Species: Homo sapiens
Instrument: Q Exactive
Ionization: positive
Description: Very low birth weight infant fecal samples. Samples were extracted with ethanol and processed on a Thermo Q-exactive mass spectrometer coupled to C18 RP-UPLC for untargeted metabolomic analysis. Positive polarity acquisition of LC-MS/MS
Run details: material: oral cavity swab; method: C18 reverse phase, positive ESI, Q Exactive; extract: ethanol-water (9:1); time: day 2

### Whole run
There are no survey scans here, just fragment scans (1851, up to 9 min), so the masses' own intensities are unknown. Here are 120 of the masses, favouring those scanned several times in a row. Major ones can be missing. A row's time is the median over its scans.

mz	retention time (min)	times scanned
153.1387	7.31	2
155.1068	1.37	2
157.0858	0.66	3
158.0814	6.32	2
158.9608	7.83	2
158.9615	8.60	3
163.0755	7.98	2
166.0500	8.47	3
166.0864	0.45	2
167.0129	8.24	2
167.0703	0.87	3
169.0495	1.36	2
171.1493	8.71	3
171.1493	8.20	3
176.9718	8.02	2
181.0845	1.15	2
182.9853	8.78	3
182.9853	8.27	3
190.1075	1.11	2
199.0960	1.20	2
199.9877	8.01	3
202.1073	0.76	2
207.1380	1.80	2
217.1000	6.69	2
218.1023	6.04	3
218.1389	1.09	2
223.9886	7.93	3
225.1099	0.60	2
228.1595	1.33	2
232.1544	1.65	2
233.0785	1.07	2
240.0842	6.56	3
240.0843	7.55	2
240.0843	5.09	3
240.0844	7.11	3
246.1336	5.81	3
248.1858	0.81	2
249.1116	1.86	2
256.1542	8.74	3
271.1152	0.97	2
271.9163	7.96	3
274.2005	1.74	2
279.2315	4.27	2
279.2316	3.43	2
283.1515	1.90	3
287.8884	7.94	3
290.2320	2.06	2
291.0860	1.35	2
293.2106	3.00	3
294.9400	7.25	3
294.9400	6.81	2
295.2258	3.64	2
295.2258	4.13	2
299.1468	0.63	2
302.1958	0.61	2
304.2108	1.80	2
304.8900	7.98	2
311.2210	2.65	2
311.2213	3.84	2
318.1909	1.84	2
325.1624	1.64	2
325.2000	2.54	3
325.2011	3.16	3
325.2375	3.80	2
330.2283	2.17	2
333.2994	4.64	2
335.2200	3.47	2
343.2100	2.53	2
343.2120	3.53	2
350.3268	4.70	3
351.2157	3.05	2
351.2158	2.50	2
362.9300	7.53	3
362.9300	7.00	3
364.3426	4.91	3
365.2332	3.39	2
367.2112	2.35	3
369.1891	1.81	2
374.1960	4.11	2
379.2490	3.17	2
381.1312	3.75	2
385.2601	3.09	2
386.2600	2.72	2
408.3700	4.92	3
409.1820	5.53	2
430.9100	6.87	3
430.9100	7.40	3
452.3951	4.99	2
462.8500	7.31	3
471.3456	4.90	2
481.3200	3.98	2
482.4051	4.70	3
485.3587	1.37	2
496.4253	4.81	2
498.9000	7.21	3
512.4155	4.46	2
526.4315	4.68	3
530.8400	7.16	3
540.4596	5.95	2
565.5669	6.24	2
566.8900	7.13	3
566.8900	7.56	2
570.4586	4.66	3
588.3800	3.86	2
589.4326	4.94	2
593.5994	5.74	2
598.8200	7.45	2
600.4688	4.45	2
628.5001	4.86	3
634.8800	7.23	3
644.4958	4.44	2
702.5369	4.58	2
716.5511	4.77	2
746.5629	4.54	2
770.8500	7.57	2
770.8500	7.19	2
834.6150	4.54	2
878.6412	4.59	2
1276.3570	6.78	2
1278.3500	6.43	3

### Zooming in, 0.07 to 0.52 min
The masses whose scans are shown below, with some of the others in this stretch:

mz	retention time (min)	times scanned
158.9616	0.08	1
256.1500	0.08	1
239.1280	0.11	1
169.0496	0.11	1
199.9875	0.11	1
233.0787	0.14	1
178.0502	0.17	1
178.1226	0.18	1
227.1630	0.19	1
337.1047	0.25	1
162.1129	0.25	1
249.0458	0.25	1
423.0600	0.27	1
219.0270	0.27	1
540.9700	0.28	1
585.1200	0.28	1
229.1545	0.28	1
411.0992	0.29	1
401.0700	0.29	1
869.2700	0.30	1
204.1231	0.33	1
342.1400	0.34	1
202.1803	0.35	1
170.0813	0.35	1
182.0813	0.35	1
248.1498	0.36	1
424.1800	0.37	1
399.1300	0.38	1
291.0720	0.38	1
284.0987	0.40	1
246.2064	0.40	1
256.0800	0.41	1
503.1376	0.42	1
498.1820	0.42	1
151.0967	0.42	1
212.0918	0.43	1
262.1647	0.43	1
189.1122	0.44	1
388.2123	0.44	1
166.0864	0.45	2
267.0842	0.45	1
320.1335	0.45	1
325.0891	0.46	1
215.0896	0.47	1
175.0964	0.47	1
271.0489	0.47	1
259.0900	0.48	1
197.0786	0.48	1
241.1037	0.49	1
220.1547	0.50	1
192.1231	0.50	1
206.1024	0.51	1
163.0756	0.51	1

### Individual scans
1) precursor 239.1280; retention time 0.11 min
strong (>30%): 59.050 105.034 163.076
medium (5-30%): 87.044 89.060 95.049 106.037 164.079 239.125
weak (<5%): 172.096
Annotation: C13H19O4+; most likely C13H18O4 as [M+H]+. No structure assigned.
Ranked candidates for C13H18O4 [M+H]+:
- 2-[2-(2-methoxyethoxy)ethoxy]-1-phenylethanone, COCCOCCOCC(=O)c1ccccc1: 0.14
- 1-(2-hydroxypropoxy)propan-2-yl benzoate, CC(O)COCC(C)OC(=O)c1ccccc1: 0.09
- not listed: 0.77
Assigned peaks:
- m/z 59.050 C3H7O+
- m/z 87.044 C4H7O2+
- m/z 89.060 C4H9O2+
- m/z 95.049 C6H7O+
- m/z 105.034 C7H5O+
- m/z 163.076 C10H11O2+ loss of C3H8O2
- m/z 239.125 C13H19O4+ (precursor)

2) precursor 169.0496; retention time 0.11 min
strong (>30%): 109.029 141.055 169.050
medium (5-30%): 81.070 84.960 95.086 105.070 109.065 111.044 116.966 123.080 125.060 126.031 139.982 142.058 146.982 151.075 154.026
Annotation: C8H9O4+; most likely C8H8O4 as [M+H]+. No structure assigned.
Ranked candidates for C8H8O4 [M+H]+:
- 3-hydroxy-4-methoxy-6-oxocyclohexa-2,4-diene-1-carbaldehyde, COC1=CC(=O)C(C=O)C=C1O: 0.08
- (4-methoxy-6-oxocyclohexa-1,3-dien-1-yl) formate, COC1=CC=C(OC=O)C(=O)C1: 0.08
- (2-hydroxy-4-methoxyphenyl) formate, COc1ccc(OC=O)c(O)c1: 0.06
- (4-hydroxy-3-methoxyphenyl) formate, COc1cc(OC=O)ccc1O: 0.04
- not listed: 0.74
Assigned peaks:
- m/z 81.070 C6H9+ loss of C2O4
- m/z 109.029 C6H5O2+ loss of C2H4O2
- m/z 111.044 C6H7O2+ loss of C2H2O2
- m/z 125.060 C7H9O2+ loss of CO2
- m/z 126.031 C6H6O3+•
- m/z 141.055 C7H9O3+ loss of CO
- m/z 169.050 C8H9O4+ (precursor)

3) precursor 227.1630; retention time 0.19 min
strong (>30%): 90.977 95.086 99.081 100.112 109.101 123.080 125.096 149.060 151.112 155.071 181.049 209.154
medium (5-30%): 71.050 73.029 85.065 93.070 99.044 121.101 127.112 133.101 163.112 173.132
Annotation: C13H23O3+; most likely C13H22O3 as [M+H]+. No structure assigned.
Assigned peaks:
- m/z 71.050 C4H7O+
- m/z 73.029 C3H5O2+
- m/z 85.065 C5H9O+
- m/z 93.070 C7H9+
- m/z 95.086 C7H11+
- m/z 99.044 C5H7O2+
- m/z 99.081 C6H11O+
- m/z 109.101 C8H13+
- m/z 121.101 C9H13+
- m/z 125.096 C8H13O+
- m/z 127.112 C8H15O+
- m/z 133.101 C10H13+
- m/z 151.112 C10H15O+ loss of C3H8O2
- m/z 155.071 C8H11O3+ loss of C5H12
- m/z 163.112 C11H15O+
- m/z 173.132 C13H17+ loss of 3 H2O
- m/z 209.154 C13H21O2+ loss of H2O

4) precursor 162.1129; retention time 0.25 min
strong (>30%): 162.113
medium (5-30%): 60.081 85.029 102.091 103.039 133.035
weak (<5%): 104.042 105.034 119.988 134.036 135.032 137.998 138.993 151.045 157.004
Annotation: Composition C7H16NO3+; not identified further.
Assigned peaks:
- m/z 60.081 C3H10N+
- m/z 85.029 C4H5O2+
- m/z 102.091 C5H12NO+ loss of C2H4O2
- m/z 103.039 C4H7O3+ loss of C3H9N
- m/z 162.113 C7H16NO3+ (precursor)

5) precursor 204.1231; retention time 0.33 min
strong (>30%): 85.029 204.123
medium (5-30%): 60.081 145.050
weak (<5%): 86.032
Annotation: [M]+, C9H18NO4, CC(=O)OC(CC(=O)O)C[N+](C)(C)C, Acetylcarnitine [level 2]. (Fatty Acyls).
Assigned peaks:
- m/z 60.081 C3H10N+ protonated trimethylamine
- m/z 85.029 C4H5O2+ acylcarnitine marker
- m/z 145.050 C6H9O4+ (*CC(CC(=O)O)OC(C)=O)
- m/z 204.123 C9H18NO4+ (precursor)

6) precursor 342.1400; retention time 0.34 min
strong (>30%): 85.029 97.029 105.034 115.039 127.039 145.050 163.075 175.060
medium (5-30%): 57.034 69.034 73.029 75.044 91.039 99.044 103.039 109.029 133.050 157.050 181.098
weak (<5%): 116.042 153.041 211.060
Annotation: C12H24NO10+; most likely C12H20O10 as [M+NH4]+. No structure assigned.
Assigned peaks:
- m/z 57.034 C3H5O+
- m/z 69.034 C4H5O+
- m/z 73.029 C3H5O2+
- m/z 75.044 C3H7O2+
- m/z 85.029 C4H5O2+
- m/z 91.039 C3H7O3+
- m/z 97.029 C5H5O2+
- m/z 99.044 C5H7O2+
- m/z 103.039 C4H7O3+
- m/z 105.034 C7H5O+
- m/z 109.029 C6H5O2+
- m/z 115.039 C5H7O3+
- m/z 127.039 C6H7O3+
- m/z 133.050 C5H9O4+
- m/z 145.050 C6H9O4+
- m/z 157.050 C7H9O4+
- m/z 163.075 C10H11O2+
- m/z 175.060 C7H11O5+
- m/z 211.060 C10H11O5+

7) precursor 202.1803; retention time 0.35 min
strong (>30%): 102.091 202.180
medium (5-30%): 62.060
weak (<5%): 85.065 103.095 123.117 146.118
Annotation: [M+H]+, C11H23NO2, CC1(C)CC(O)CC(C)(C)N1CCO, 4-Hydroxy-1-(2-hydroxyethyl)-2,2,6,6-tetramethylpiperidine [level 2] Regioisomers cannot be ruled out by MS2.
Assigned peaks:
- m/z 62.060 C2H8NO+
- m/z 85.065 C5H9O+
- m/z 102.091 C5H12NO+
- m/z 123.117 C9H15+
- m/z 146.118 C7H16NO2+ loss of C4H8
- m/z 202.180 C11H24NO2+ (precursor)

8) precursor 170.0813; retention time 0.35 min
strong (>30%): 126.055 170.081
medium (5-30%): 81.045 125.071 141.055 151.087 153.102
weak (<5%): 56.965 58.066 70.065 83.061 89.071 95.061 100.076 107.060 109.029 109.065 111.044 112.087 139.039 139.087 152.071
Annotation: Composition C8H12NO3+; not identified further.
Ranked candidates for C8H12NO3 [M+H]+:
- 1-(2-hydroxyethyl)-2-methylpyridin-1-ium-3,4-diol, Cc1c(O)c(O)cc[n+]1CCO: 0.31
- not listed: 0.69
Assigned peaks:
- m/z 58.066 C3H8N+
- m/z 70.065 C4H8N+
- m/z 100.076 C5H10NO+ loss of C3H2O2
- m/z 109.029 C6H5O2+ loss of C2H7NO
- m/z 109.065 C7H9O+ loss of CH3NO2
- m/z 111.044 C6H7O2+ loss of C2H5NO
- m/z 126.055 C6H8NO2+ loss of C2H4O
- m/z 139.039 C7H7O3+ loss of CH5N
- m/z 141.055 C7H9O3+ loss of CH3N
- m/z 152.071 C8H10NO2+ loss of H2O
- m/z 170.081 C8H12NO3+ (precursor)

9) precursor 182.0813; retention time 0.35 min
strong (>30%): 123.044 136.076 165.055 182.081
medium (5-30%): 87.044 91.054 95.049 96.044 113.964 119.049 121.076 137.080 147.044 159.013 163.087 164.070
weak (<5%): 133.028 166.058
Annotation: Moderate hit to Tyrosine, NC(Cc1ccc(O)cc1)C(=O)O; C9H11NO3 as [M+H]+. The formula is firmer than the structure. (Organic acids and derivatives / Carboxylic acids and derivatives).
Assigned peaks:
- m/z 91.054 C7H7+ loss of C2H5NO3
- m/z 95.049 C6H7O+ loss of C3H5NO2
- m/z 119.049 C8H7O+ loss of CH5NO2
- m/z 123.044 C7H7O2+ loss of C2H5NO
- m/z 136.076 C8H10NO+ loss of CH2O2
- m/z 147.044 C9H7O2+ loss of H2O + NH3
- m/z 165.055 C9H9O3+ loss of NH3
- m/z 182.081 C9H12NO3+ (precursor)

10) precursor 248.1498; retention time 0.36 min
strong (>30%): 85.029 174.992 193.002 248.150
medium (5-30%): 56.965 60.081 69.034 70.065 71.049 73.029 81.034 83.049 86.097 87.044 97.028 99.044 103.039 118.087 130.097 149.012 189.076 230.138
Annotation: Lipid: CAR 4:0;O (C11H21NO5, [M+H]+). Only the carbons, unsaturation and extra oxygens of the chain are known.
Assigned peaks:
- m/z 60.081 C3H10N+
- m/z 69.034 C4H5O+
- m/z 70.065 C4H8N+
- m/z 71.049 C4H7O+
- m/z 73.029 C3H5O2+
- m/z 81.034 C5H5O+
- m/z 83.049 C5H7O+
- m/z 85.029 C4H5O2+
- m/z 86.097 C5H12N+
- m/z 87.044 C4H7O2+
- m/z 97.028 C5H5O2+
- m/z 99.044 C5H7O2+
- m/z 103.039 C4H7O3+
- m/z 118.087 C5H12NO2+
- m/z 189.076 C8H13O5+ loss of C3H9N
- m/z 230.138 C11H20NO4+ loss of H2O
- m/z 248.150 C11H22NO5+ (precursor)

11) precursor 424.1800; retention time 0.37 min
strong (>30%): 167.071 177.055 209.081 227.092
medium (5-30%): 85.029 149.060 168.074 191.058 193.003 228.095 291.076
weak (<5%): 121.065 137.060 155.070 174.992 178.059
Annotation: Composition C17H30NO11+; not identified further.
Assigned peaks:
- m/z 85.029 C4H5O2+
- m/z 121.065 C8H9O+
- m/z 137.060 C8H9O2+
- m/z 149.060 C9H9O2+
- m/z 155.070 C8H11O3+
- m/z 167.071 C9H11O3+
- m/z 177.055 C10H9O3+
- m/z 209.081 C11H13O4+
- m/z 227.092 C11H15O5+
- m/z 291.076 C14H13NO6+•

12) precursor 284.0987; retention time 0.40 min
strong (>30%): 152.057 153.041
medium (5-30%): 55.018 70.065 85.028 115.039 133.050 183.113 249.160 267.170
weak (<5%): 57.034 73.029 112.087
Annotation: C10H14N5O5+; most likely C10H13N5O5 as [M+H]+. No structure assigned. Likely class: Purine nucleosides.
Ranked candidates for C10H13N5O5 [M+H]+:
- Guanosine, Nc1nc2c(ncn2C2OC(CO)C(O)C2O)c(=O)[nH]1: 0.17
- not listed: 0.83
Assigned peaks:
- m/z 55.018 C3H3O+
- m/z 57.034 C3H5O+
- m/z 70.065 C4H8N+
- m/z 73.029 C3H5O2+
- m/z 85.028 C4H5O2+
- m/z 112.087 C5H10N3+
- m/z 115.039 C5H7O3+
- m/z 133.050 C5H9O4+
- m/z 152.057 C5H6N5O+
- m/z 153.041 C5H5N4O2+

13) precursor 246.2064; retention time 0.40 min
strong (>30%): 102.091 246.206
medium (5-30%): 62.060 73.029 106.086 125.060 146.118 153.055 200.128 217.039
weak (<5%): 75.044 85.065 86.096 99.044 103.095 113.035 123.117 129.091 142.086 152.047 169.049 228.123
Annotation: Composition C13H28NO3+; not identified further.
Assigned peaks:
- m/z 73.029 C3H5O2+
- m/z 75.044 C3H7O2+
- m/z 85.065 C5H9O+
- m/z 99.044 C5H7O2+
- m/z 123.117 C9H15+
- m/z 125.060 C7H9O2+
- m/z 129.091 C7H13O2+
- m/z 246.206 C13H28NO3+ (precursor)

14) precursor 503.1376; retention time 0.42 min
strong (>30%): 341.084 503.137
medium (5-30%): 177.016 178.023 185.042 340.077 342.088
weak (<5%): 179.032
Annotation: C19H28NaO14+; most likely C19H28O14 as [M+Na]+. No structure assigned. Likely class: Organooxygen compounds.
Ranked candidates for C19H28O14 [M+Na]+:
- COc1cc(O)cc(OC2OC(CO)C(O)C(O)C2O)c1OC1OC(CO)C(O)C(O)C1O (in silico): 0.11
- COc1c(OC2OC(CO)C(O)C(O)C2O)ccc(OC2OC(CO)C(O)C(O)C2O)c1O (in silico): 0.04
- COc1cc(OC2OC(CO)C(O)C(O)C2O)cc(O)c1OC1OC(CO)C(O)C(O)C1O (in silico): 0.04
- not listed: 0.81
Assigned peaks:
- m/z 177.016 C7H6NaO4+
- m/z 178.023 C7H7NaO4+•
- m/z 179.032 C7H8NaO4+
- m/z 185.042 C6H10NaO5+
- m/z 340.077 C13H17NaO9+•
- m/z 341.084 C13H18NaO9+
- m/z 503.137 C19H28NaO14+ (precursor)

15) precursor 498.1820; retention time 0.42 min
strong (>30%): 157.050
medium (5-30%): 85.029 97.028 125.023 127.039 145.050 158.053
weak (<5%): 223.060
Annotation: Elutes with scan 14, and together they fit one molecule, C19H28O14, as [M+Na]+ there and [M+NH4]+ here. The ion is then C19H32NO14+.
Assigned peaks:
- m/z 85.029 C4H5O2+
- m/z 97.028 C5H5O2+
- m/z 127.039 C6H7O3+
- m/z 145.050 C6H9O4+
- m/z 157.050 C7H9O4+
- m/z 223.060 C11H11O5+

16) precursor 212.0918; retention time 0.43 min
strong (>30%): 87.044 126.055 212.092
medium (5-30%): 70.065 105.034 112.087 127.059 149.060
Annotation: Composition C10H14NO4+; not identified further. Likely class: Pyridines and derivatives.
Ranked candidates for C10H13NO4 [M+H]+:
- 4-(3-hydroxy-2-methyl-4-oxo-1-pyridinyl)butanoic acid, Cc1c(O)c(=O)ccn1CCCC(=O)O: 0.27
- not listed: 0.73
Assigned peaks:
- m/z 70.065 C4H8N+
- m/z 87.044 C4H7O2+
- m/z 105.034 C7H5O+
- m/z 126.055 C6H8NO2+ loss of C4H6O2
- m/z 149.060 C9H9O2+ loss of CH5NO2
- m/z 212.092 C10H14NO4+ (precursor)

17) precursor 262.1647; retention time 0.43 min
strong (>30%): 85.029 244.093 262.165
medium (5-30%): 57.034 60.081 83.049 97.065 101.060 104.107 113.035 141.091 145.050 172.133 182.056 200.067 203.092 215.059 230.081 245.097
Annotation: [M+H]+ of CAR 5:0;O, C12H23NO5 (rule-based lipid annotation). The places of the oxygens and of any double bond are not determined.
Assigned peaks:
- m/z 57.034 C3H5O+
- m/z 60.081 C3H10N+
- m/z 83.049 C5H7O+
- m/z 85.029 C4H5O2+
- m/z 97.065 C6H9O+
- m/z 101.060 C5H9O2+
- m/z 104.107 C5H14NO+
- m/z 141.091 C8H13O2+
- m/z 145.050 C6H9O4+
- m/z 172.133 C9H18NO2+ loss of C3H6O3
- m/z 203.092 C9H15O5+ loss of C3H9N
- m/z 262.165 C12H24NO5+ (precursor)

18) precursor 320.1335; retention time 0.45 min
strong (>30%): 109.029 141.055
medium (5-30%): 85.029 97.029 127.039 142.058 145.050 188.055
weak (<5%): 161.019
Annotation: C13H22NO8+; most likely C13H18O8 as [M+NH4]+. No structure assigned. Likely class: Organooxygen compounds.
Ranked candidates for C13H18O8 [M+NH4]+:
- Methoxybenzenediol + O-Hex, COc1cc(O)ccc1OC1OC(CO)C(O)C(O)C1O: 0.26
- COc1cc(O)cc(OC2OC(CO)C(O)C(O)C2O)c1: 0.13
- Tachioside, COc1cc(OC2OC(CO)C(O)C(O)C2O)ccc1O: 0.12
- COc1ccc(O)c(OC2OC(CO)C(O)C(O)C2O)c1: 0.07
- COc1c(O)cccc1OC1OC(CO)C(O)C(O)C1O: 0.06
- not listed: 0.36
Assigned peaks:
- m/z 85.029 C4H5O2+
- m/z 97.029 C5H5O2+
- m/z 109.029 C6H5O2+
- m/z 127.039 C6H7O3+
- m/z 141.055 C7H9O3+
- m/z 145.050 C6H9O4+
- m/z 188.055 C7H10NO5+

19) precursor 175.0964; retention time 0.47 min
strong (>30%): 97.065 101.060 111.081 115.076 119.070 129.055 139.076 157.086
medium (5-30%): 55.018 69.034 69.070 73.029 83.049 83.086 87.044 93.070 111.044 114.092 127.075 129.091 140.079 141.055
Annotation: Composition C8H15O4+; not identified further.
Assigned peaks:
- m/z 55.018 C3H3O+
- m/z 69.034 C4H5O+
- m/z 69.070 C5H9+
- m/z 73.029 C3H5O2+
- m/z 83.049 C5H7O+ loss of C3H8O3
- m/z 83.086 C6H11+ loss of C2H4O4
- m/z 87.044 C4H7O2+ loss of C4H8O2
- m/z 93.070 C7H9+
- m/z 97.065 C6H9O+ loss of C2H6O3
- m/z 101.060 C5H9O2+ loss of C3H6O2
- m/z 111.044 C6H7O2+
- m/z 111.081 C7H11O+ loss of CH2O2 + H2O
- m/z 115.076 C6H11O2+ loss of C2H4O2
- m/z 119.070 C5H11O3+ loss of C3H4O
- m/z 127.075 C7H11O2+ loss of CH4O2
- m/z 129.055 C6H9O3+ loss of C2H6O
- m/z 129.091 C7H13O2+ loss of CH2O2
- m/z 139.076 C8H11O2+ loss of 2 H2O
- m/z 141.055 C7H9O3+
- m/z 157.086 C8H13O3+ loss of H2O

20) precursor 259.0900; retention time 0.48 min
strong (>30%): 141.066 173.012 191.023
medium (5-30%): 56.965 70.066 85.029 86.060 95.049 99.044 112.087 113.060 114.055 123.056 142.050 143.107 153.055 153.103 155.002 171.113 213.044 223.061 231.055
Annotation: Small ions: 114.055 C5H8NO2+, 86.060 C4H8NO+, 85.029 C4H5O2+, 70.066 C4H8N+.

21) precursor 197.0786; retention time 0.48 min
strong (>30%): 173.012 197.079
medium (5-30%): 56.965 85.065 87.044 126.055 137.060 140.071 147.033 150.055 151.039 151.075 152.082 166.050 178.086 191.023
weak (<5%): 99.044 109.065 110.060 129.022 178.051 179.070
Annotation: Best ion formula, uncertain: C8H14NaO4+. This scan alone may not settle the call.

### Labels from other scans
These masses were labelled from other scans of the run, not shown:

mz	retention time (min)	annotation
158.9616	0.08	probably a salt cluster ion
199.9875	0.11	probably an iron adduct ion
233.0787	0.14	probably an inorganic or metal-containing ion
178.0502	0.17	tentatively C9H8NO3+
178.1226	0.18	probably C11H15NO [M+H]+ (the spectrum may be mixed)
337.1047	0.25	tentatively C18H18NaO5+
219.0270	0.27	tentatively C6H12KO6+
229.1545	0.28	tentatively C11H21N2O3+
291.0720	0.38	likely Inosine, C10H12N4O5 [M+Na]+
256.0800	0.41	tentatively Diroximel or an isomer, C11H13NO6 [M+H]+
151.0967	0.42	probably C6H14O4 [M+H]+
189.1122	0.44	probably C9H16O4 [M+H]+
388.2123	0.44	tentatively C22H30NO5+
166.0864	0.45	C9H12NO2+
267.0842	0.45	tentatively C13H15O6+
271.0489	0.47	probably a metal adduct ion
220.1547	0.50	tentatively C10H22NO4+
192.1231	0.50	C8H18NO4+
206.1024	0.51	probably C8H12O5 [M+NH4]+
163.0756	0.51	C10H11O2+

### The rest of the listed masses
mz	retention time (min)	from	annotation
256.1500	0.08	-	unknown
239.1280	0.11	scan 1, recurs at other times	probably C13H18O4 [M+H]+ (perhaps background, or a peak's tail)
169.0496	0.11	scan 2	probably C8H8O4 [M+H]+
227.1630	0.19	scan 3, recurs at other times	probably C13H22O3 [M+H]+ (perhaps background, or a peak's tail)
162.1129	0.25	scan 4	C7H16NO3+
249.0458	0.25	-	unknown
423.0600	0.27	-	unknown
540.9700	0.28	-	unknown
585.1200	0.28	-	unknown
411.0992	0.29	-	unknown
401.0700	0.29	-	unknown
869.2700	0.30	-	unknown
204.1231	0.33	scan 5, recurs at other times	putatively Acetylcarnitine, C9H18NO4 [M]+ (perhaps background, or a peak's tail)
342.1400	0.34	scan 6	probably C12H20O10 [M+NH4]+
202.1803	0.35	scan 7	putatively 4-Hydroxy-1-(2-hydroxyethyl)-2,2,6,6-tetramethylpiperidine, C11H23NO2 [M+H]+, usually a lab contaminant
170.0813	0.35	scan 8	C8H12NO3+
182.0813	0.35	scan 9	tentatively Tyrosine or an isomer, C9H11NO3 [M+H]+
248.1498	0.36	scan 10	CAR 4:0;O, C11H21NO5 [M+H]+
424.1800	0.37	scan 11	C17H30NO11+
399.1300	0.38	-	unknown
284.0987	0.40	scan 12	probably C10H13N5O5 [M+H]+
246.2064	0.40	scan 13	C13H28NO3+
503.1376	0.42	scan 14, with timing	probably [M+Na]+ of the molecule that gives 498.1820 (C19H28O14)
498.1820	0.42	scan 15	probably C19H28O14 [M+NH4]+
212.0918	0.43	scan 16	C10H14NO4+
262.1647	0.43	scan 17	CAR 5:0;O, C12H23NO5 [M+H]+
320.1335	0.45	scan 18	probably C13H18O8 [M+NH4]+
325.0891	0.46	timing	probably [M+Na]+ of the molecule that gives 320.1335 (C13H18O8)
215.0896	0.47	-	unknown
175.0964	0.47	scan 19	C8H15O4+
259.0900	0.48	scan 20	unknown
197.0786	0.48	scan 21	tentatively C8H14NaO4+
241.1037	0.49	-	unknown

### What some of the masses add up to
- At 0.42 min, 2 masses probably come from one molecule, C19H28O14: 498.1820 [M+NH4]+ and 503.1376 [M+Na]+.
- At 0.45 min, 2 masses probably come from one molecule, C13H18O8: 320.1335 [M+NH4]+ and 325.0891 [M+Na]+.